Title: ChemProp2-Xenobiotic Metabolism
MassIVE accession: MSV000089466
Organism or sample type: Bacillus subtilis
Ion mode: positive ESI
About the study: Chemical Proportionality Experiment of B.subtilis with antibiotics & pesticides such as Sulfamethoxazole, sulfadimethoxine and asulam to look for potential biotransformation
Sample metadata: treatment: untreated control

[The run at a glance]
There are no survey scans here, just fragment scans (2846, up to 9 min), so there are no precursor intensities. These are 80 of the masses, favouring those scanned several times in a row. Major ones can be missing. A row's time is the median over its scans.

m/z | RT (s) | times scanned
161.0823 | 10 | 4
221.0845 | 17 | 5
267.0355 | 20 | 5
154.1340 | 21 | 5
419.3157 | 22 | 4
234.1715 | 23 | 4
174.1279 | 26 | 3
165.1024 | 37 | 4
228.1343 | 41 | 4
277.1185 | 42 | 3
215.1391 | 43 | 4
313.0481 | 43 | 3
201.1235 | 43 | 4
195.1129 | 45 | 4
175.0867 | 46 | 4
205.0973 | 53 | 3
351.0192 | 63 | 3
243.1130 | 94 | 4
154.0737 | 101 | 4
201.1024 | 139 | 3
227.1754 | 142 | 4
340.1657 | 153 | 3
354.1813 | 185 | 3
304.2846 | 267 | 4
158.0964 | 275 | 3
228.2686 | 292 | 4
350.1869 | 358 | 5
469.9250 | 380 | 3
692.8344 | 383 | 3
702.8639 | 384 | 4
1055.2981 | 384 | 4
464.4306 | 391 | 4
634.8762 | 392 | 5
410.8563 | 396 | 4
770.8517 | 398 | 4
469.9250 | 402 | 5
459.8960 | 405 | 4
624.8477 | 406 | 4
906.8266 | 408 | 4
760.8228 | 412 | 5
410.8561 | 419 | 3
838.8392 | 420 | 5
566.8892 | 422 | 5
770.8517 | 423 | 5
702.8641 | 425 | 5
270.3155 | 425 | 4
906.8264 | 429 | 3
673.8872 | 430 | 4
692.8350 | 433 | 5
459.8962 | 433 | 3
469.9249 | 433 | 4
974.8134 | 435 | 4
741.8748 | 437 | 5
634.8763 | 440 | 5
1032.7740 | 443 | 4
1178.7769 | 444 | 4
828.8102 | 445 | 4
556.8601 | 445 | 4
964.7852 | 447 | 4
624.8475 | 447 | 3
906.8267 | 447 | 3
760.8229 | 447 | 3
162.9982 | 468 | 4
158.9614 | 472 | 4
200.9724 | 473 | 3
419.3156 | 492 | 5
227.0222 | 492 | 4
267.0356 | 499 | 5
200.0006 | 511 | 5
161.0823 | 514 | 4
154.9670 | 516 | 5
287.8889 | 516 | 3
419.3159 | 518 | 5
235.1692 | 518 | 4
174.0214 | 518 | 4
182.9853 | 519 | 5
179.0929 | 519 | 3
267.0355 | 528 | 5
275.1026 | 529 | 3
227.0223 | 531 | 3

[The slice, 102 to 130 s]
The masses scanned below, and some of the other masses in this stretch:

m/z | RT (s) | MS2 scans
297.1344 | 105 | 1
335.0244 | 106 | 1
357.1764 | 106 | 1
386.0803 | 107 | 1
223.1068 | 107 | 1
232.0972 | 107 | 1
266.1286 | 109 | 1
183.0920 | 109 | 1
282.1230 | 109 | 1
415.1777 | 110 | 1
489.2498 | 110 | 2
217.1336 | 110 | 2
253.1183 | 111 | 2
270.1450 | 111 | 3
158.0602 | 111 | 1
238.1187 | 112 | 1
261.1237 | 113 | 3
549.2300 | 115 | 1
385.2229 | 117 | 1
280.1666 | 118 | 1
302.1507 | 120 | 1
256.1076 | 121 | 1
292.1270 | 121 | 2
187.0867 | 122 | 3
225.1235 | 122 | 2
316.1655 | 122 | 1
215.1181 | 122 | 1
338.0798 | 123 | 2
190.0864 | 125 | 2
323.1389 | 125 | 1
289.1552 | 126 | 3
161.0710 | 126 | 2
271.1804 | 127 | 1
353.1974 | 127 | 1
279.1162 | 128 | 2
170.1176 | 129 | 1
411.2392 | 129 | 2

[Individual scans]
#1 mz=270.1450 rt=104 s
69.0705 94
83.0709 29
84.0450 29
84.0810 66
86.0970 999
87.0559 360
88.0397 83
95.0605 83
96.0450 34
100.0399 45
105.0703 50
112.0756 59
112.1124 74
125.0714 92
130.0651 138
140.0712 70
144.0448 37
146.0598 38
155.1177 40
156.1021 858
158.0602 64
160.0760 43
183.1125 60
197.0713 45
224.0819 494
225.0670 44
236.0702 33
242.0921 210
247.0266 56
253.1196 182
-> Ion formula C12H20N3O4+; adduct and structure open. Another ion of the same compound would help confirm this. (p = 0.95).
Peak formulas, by exact mass: m/z 253.1196 C12H17N2O4+; m/z 183.1125 C9H15N2O2+; m/z 160.0760 C10H10NO+; m/z 158.0602 C10H8NO+; m/z 156.1021 C8H14NO2+; m/z 155.1177 C8H15N2O+; m/z 140.0712 C7H10NO2+; m/z 130.0651 C9H8N+; m/z 125.0714 C6H9N2O+; m/z 112.1124 C7H14N+; m/z 112.0756 C6H10NO+; m/z 105.0703 C8H9+; m/z 100.0399 C4H6NO2+; m/z 95.0605 C5H7N2+; m/z 88.0397 C3H6NO2+; m/z 87.0559 C3H7N2O+; m/z 86.0970 C5H12N+; m/z 84.0810 C5H10N+; m/z 69.0705 C5H9+

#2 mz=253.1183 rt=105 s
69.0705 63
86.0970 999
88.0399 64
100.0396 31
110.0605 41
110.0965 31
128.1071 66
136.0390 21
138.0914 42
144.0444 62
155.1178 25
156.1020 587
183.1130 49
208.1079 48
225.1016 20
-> Ion formula C12H17N2O4+; adduct and structure open. (p = 0.98). Likely class: Carboxylic acids and derivatives.
Peak formulas, by exact mass: m/z 183.1130 C9H15N2O2+; m/z 156.1020 C8H14NO2+; m/z 144.0444 C9H6NO+; m/z 138.0914 C8H12NO+; m/z 128.1071 C7H14NO+; m/z 110.0605 C6H8NO+; m/z 88.0399 C3H6NO2+; m/z 86.0970 C5H12N+; m/z 69.0705 C5H9+

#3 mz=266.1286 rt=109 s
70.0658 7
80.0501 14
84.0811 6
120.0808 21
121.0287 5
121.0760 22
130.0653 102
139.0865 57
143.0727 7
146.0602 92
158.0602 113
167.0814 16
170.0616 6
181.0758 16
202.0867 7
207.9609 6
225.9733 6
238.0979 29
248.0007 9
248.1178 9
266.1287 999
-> Losses from the precursor: C2H4 to 238.0979. Ranked ion formulas (unconfirmed): C16H16N3O+, score 0.88. Top candidate: [M+H]+ of C16H15N3O. Assuming C16H16N3O+: assigned ions: 248.1178 C16H14N3+, 238.0979 C14H12N3O+, 181.0758 C12H9N2+, 158.0602 C10H8NO+, 146.0602 C9H8NO+, 139.0865 C7H11N2O+, 130.0653 C9H8N+, 121.0760 C7H9N2+, 120.0808 C8H10N+, 84.0811 C5H10N+, 80.0501 C5H6N+, 70.0658 C4H8N+. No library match.

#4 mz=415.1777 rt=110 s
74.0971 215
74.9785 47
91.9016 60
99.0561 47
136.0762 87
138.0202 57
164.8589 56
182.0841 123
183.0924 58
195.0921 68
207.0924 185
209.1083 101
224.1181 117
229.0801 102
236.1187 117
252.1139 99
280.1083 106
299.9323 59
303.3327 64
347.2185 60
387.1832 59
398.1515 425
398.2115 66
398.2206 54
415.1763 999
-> Tentative composition C24H23N4O3+. (p = 0.51).
Peak formulas, by exact mass: m/z 415.1763 C24H23N4O3+ precursor; m/z 398.1515 C24H20N3O3+; m/z 387.1832 C23H23N4O2+; m/z 280.1083 C16H14N3O2+; m/z 252.1139 C15H14N3O+; m/z 236.1187 C15H14N3+; m/z 224.1181 C14H14N3+; m/z 209.1083 C14H13N2+; m/z 207.0924 C14H11N2+; m/z 195.0921 C13H11N2+; m/z 183.0924 C12H11N2+; m/z 182.0841 C12H10N2+•; m/z 136.0762 C8H10NO+; m/z 99.0561 C4H7N2O+; m/z 74.0971 C4H12N+

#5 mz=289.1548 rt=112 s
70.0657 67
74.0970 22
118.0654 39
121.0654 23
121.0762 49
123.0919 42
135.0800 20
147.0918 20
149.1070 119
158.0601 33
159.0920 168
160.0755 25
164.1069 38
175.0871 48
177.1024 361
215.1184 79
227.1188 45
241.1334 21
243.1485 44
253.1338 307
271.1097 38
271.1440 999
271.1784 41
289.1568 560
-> Ion formula C16H21N2O3+; adduct and structure open. (p = 0.99).
Peak formulas, by exact mass: m/z 289.1568 C16H21N2O3+ precursor; m/z 271.1440 C16H19N2O2+; m/z 253.1338 C16H17N2O+; m/z 227.1188 C14H15N2O+; m/z 215.1184 C13H15N2O+; m/z 177.1024 C10H13N2O+; m/z 175.0871 C10H11N2O+; m/z 159.0920 C10H11N2+; m/z 149.1070 C9H13N2+; m/z 123.0919 C7H11N2+; m/z 121.0762 C7H9N2+; m/z 70.0657 C4H8N+

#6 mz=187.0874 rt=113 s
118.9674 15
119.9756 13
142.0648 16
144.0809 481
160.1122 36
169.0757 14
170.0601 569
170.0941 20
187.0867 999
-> Likely formula C11H10N2O ([M+H]+, ion C11H11N2O+). (p = 0.92).
Possible structures for C11H10N2O [M+H]+ (probability): 3,9-dihydro-2H-pyrido[3,4-b]indol-1-ol, OC1=c2[nH]c3ccccc3c2=CCN1: 11%; 1,2,4,9-tetrahydropyrido[3,4-b]indol-3-one, O=C1Cc2c([nH]c3ccccc23)CN1: 3%; other: 86%
Peak formulas, by exact mass: m/z 187.0867 C11H11N2O+ precursor; m/z 170.0601 C11H8NO+; m/z 144.0809 C10H10N+

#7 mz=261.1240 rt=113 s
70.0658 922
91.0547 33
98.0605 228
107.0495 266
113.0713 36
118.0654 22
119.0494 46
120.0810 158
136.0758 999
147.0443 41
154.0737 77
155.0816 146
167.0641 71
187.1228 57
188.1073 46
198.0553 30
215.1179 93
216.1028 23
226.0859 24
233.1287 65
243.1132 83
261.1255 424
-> [M+H]+ of cyclo(tyrosyl-prolyl) (C14H16N2O3); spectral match. O=C1C(Cc2ccc(O)cc2)N=C(O)C2CCCN12 No standard was run, so an isomer is possible.
Peak formulas, by exact mass: m/z 261.1255 C14H17N2O3+ precursor; m/z 233.1287 C13H17N2O2+; m/z 188.1073 C12H14NO+; m/z 155.0816 C7H11N2O2+ (piece *C1N=C(O)C2CCCN2C1=O); m/z 147.0443 C9H7O2+; m/z 136.0758 C8H10NO+ tyrosine immonium; m/z 119.0494 C8H7O+; m/z 113.0713 C5H9N2O+; m/z 107.0495 C7H7O+ hydroxybenzyl; m/z 98.0605 C5H8NO+; m/z 70.0658 C4H8N+ pyrrolinium (proline/pyrrolidine immonium)

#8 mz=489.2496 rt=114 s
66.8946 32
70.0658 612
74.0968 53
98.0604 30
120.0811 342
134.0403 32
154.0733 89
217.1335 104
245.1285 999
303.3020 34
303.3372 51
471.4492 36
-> Ion formula C28H33N4O4+; adduct and structure open. (p = 1.00). Likely class: Carboxylic acids and derivatives.
Peak formulas, by exact mass: m/z 245.1285 C14H17N2O2+; m/z 217.1335 C13H17N2O+; m/z 120.0811 C8H10N+; m/z 74.0968 C4H12N+; m/z 70.0658 C4H8N+

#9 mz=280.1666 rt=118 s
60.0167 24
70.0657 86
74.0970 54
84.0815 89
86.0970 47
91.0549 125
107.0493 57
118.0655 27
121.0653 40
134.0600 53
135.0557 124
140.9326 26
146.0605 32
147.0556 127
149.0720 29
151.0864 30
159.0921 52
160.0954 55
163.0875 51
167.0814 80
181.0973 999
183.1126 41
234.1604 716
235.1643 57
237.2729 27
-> Losses from the precursor: CH2O2 to 234.1604. By mass alone: 167.0814 C8H11N2O2+, 159.0921 C10H11N2+, 134.0600 C8H8NO+, 107.0493 C7H7O+, 74.0970 C4H12N+. Formula: undetermined. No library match.

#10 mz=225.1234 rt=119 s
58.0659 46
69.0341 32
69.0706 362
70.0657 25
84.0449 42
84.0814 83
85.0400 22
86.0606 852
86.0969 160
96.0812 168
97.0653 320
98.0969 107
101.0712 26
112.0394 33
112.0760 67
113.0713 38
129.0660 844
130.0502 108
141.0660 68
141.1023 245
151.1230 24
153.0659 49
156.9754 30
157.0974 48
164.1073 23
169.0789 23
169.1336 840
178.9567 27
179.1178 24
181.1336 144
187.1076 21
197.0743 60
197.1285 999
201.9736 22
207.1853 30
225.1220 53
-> Ion formula C11H17N2O3+; adduct and structure open. (p = 1.00).
Peak formulas, by exact mass: m/z 225.1220 C11H17N2O3+ precursor; m/z 197.1285 C10H17N2O2+; m/z 181.1336 C10H17N2O+; m/z 169.1336 C9H17N2O+; m/z 157.0974 C7H13N2O2+; m/z 153.0659 C7H9N2O2+; m/z 141.1023 C7H13N2O+; m/z 141.0660 C6H9N2O2+; m/z 130.0502 C5H8NO3+; m/z 129.0660 C5H9N2O2+; m/z 112.0760 C6H10NO+; m/z 98.0969 C6H12N+; m/z 97.0653 C6H9O+; m/z 96.0812 C6H10N+; m/z 86.0969 C5H12N+; m/z 86.0606 C4H8NO+; m/z 84.0814 C5H10N+; m/z 84.0449 C4H6NO+; m/z 69.0706 C5H9+; m/z 58.0659 C3H8N+

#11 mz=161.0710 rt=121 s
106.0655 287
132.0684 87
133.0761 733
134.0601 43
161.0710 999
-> Likely formula C9H8N2O ([M+H]+, ion C9H9N2O+). (p = 1.00).
Possible structures for C9H8N2O [M+H]+ (probability): N-(1H-indol-3-yl)formamide, O=CNc1c[nH]c2ccccc12: 20%; 4-(1,3-oxazol-5-yl)aniline, Nc1ccc(-c2cnco2)cc1: 4%; other: 76%
Peak formulas, by exact mass: m/z 161.0710 C9H9N2O+ precursor; m/z 134.0601 C8H8NO+; m/z 133.0761 C8H9N2+; m/z 132.0684 C8H8N2+•; m/z 106.0655 C7H8N+

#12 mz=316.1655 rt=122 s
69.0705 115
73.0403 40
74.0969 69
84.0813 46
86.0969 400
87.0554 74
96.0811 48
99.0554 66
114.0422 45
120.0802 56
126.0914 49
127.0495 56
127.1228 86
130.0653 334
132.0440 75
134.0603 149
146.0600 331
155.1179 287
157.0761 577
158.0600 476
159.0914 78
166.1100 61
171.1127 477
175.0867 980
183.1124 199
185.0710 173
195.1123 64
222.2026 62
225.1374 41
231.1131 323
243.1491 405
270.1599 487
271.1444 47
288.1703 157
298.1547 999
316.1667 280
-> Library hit: C(C(C)C)C1NC(=O)C2CC3(O)c4ccccc4NC3N2C1=O; C17H21N3O3; [M+H]+. No standard was run, so an isomer is possible.
Peak formulas, by exact mass: m/z 316.1667 C17H22N3O3+ precursor; m/z 298.1547 C17H20N3O2+; m/z 288.1703 C16H22N3O2+; m/z 270.1599 C16H20N3O+; m/z 243.1491 C15H19N2O+; m/z 195.1123 C10H15N2O2+; m/z 185.0710 C11H9N2O+; m/z 183.1124 C9H15N2O2+; m/z 175.0867 C10H11N2O+; m/z 171.1127 C8H15N2O2+; m/z 159.0914 C10H11N2+; m/z 158.0600 C10H8NO+; m/z 157.0761 C10H9N2+; m/z 155.1179 C8H15N2O+; m/z 146.0600 C9H8NO+; m/z 134.0603 C8H8NO+; m/z 132.0440 C8H6NO+; m/z 130.0653 C9H8N+; m/z 127.1228 C7H15N2+; m/z 126.0914 C7H12NO+; m/z 120.0802 C8H10N+; m/z 86.0969 C5H12N+; m/z 84.0813 C5H10N+; m/z 73.0403 C2H5N2O+

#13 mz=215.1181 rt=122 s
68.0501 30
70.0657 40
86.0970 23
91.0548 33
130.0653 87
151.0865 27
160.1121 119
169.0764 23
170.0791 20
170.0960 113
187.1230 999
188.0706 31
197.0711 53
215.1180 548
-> Ion formula C13H15N2O+; adduct and structure open. (p = 0.99).
Peak formulas, by exact mass: m/z 215.1180 C13H15N2O+ precursor; m/z 187.1230 C12H15N2+; m/z 170.0960 C12H12N+; m/z 160.1121 C11H14N+; m/z 130.0653 C9H8N+; m/z 70.0657 C4H8N+

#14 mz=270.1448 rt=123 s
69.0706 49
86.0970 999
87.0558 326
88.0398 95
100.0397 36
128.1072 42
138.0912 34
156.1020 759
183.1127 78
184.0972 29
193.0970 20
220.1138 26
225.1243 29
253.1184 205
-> Ion formula C12H20N3O4+; adduct and structure open. (p = 0.95). Likely class: Carboxylic acids and derivatives.
Peak formulas, by exact mass: m/z 253.1184 C12H17N2O4+; m/z 183.1127 C9H15N2O2+; m/z 156.1020 C8H14NO2+; m/z 128.1072 C7H14NO+; m/z 88.0398 C3H6NO2+; m/z 87.0558 C3H7N2O+; m/z 86.0970 C5H12N+; m/z 69.0706 C5H9+

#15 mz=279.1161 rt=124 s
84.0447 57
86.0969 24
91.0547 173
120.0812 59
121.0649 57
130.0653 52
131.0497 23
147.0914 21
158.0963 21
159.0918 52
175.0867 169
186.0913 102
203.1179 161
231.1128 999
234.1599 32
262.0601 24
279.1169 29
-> Likely formula C14H18N2O2S ([M+H]+, ion C14H19N2O2S+). (p = 0.99). Likely class: Carboxylic acids and derivatives.
Possible structures for C14H18N2O2S [M+H]+ (probability): 3-benzyl-6-(2-methylsulfanylethyl)piperazine-2,5-dione, CSCCC1NC(=O)C(Cc2ccccc2)NC1=O (in silico): 21%; other: 79%
Peak formulas, by exact mass: m/z 279.1169 C14H19N2O2S+ precursor; m/z 231.1128 C13H15N2O2+; m/z 203.1179 C12H15N2O+; m/z 186.0913 C12H12NO+; m/z 175.0867 C10H11N2O+; m/z 159.0918 C10H11N2+; m/z 130.0653 C9H8N+; m/z 121.0649 C8H9O+; m/z 120.0812 C8H10N+; m/z 91.0547 C7H7+; m/z 84.0447 C4H6NO+

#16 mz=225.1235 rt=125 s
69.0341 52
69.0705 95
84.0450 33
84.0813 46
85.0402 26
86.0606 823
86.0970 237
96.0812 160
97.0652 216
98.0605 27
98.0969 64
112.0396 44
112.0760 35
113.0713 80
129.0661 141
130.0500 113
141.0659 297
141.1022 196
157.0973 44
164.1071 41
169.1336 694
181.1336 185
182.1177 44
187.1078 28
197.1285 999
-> Ion formula C11H17N2O3+; adduct and structure open. (p = 1.00).
Peak formulas, by exact mass: m/z 197.1285 C10H17N2O2+; m/z 182.1177 C10H16NO2+; m/z 181.1336 C10H17N2O+; m/z 169.1336 C9H17N2O+; m/z 164.1071 C10H14NO+; m/z 157.0973 C7H13N2O2+; m/z 141.1022 C7H13N2O+; m/z 141.0659 C6H9N2O2+; m/z 130.0500 C5H8NO3+; m/z 129.0661 C5H9N2O2+; m/z 113.0713 C5H9N2O+; m/z 112.0396 C5H6NO2+; m/z 98.0969 C6H12N+; m/z 97.0652 C6H9O+; m/z 96.0812 C6H10N+; m/z 86.0970 C5H12N+; m/z 86.0606 C4H8NO+; m/z 84.0813 C5H10N+; m/z 69.0705 C5H9+; m/z 69.0341 C4H5O+

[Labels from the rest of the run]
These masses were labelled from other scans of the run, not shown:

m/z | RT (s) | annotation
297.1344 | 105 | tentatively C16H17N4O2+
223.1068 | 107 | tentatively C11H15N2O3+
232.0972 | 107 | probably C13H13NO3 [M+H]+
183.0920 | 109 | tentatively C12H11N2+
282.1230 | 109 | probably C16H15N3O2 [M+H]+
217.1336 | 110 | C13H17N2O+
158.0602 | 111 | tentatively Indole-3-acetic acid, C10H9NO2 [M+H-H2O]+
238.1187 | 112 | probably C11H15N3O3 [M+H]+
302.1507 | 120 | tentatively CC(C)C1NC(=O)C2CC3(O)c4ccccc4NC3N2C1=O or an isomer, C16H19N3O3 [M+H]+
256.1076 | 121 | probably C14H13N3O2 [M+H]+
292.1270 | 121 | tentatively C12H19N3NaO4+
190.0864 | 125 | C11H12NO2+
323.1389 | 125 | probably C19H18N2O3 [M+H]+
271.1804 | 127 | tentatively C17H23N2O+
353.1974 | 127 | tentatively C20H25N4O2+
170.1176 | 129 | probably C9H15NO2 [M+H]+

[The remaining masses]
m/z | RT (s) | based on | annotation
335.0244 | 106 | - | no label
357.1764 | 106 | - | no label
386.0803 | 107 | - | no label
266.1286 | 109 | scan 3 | no label
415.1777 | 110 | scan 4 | tentatively C24H23N4O3+
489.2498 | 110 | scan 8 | C28H33N4O4+
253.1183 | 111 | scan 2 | C12H17N2O4+
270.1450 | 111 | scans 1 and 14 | probably C12H20N3O4+
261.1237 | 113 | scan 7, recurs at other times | putatively cyclo(tyrosyl-prolyl), C14H16N2O3 [M+H]+ (perhaps background, or a peak's tail)
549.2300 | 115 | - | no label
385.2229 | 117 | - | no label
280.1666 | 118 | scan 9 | no label
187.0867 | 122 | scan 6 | probably C11H10N2O [M+H]+
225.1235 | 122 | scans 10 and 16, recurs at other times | C11H17N2O3+ (perhaps background, or a peak's tail)
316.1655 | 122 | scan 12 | putatively CC(C)CC1NC(=O)C2CC3(O)c4ccccc4NC3N2C1=O or an isomer, C17H21N3O3 [M+H]+
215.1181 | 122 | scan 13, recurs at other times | C13H15N2O+ (perhaps background, or a peak's tail)
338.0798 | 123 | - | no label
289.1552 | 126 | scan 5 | C16H21N2O3+
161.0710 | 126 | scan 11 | probably C9H8N2O [M+H]+
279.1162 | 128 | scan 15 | probably C14H18N2O2S [M+H]+
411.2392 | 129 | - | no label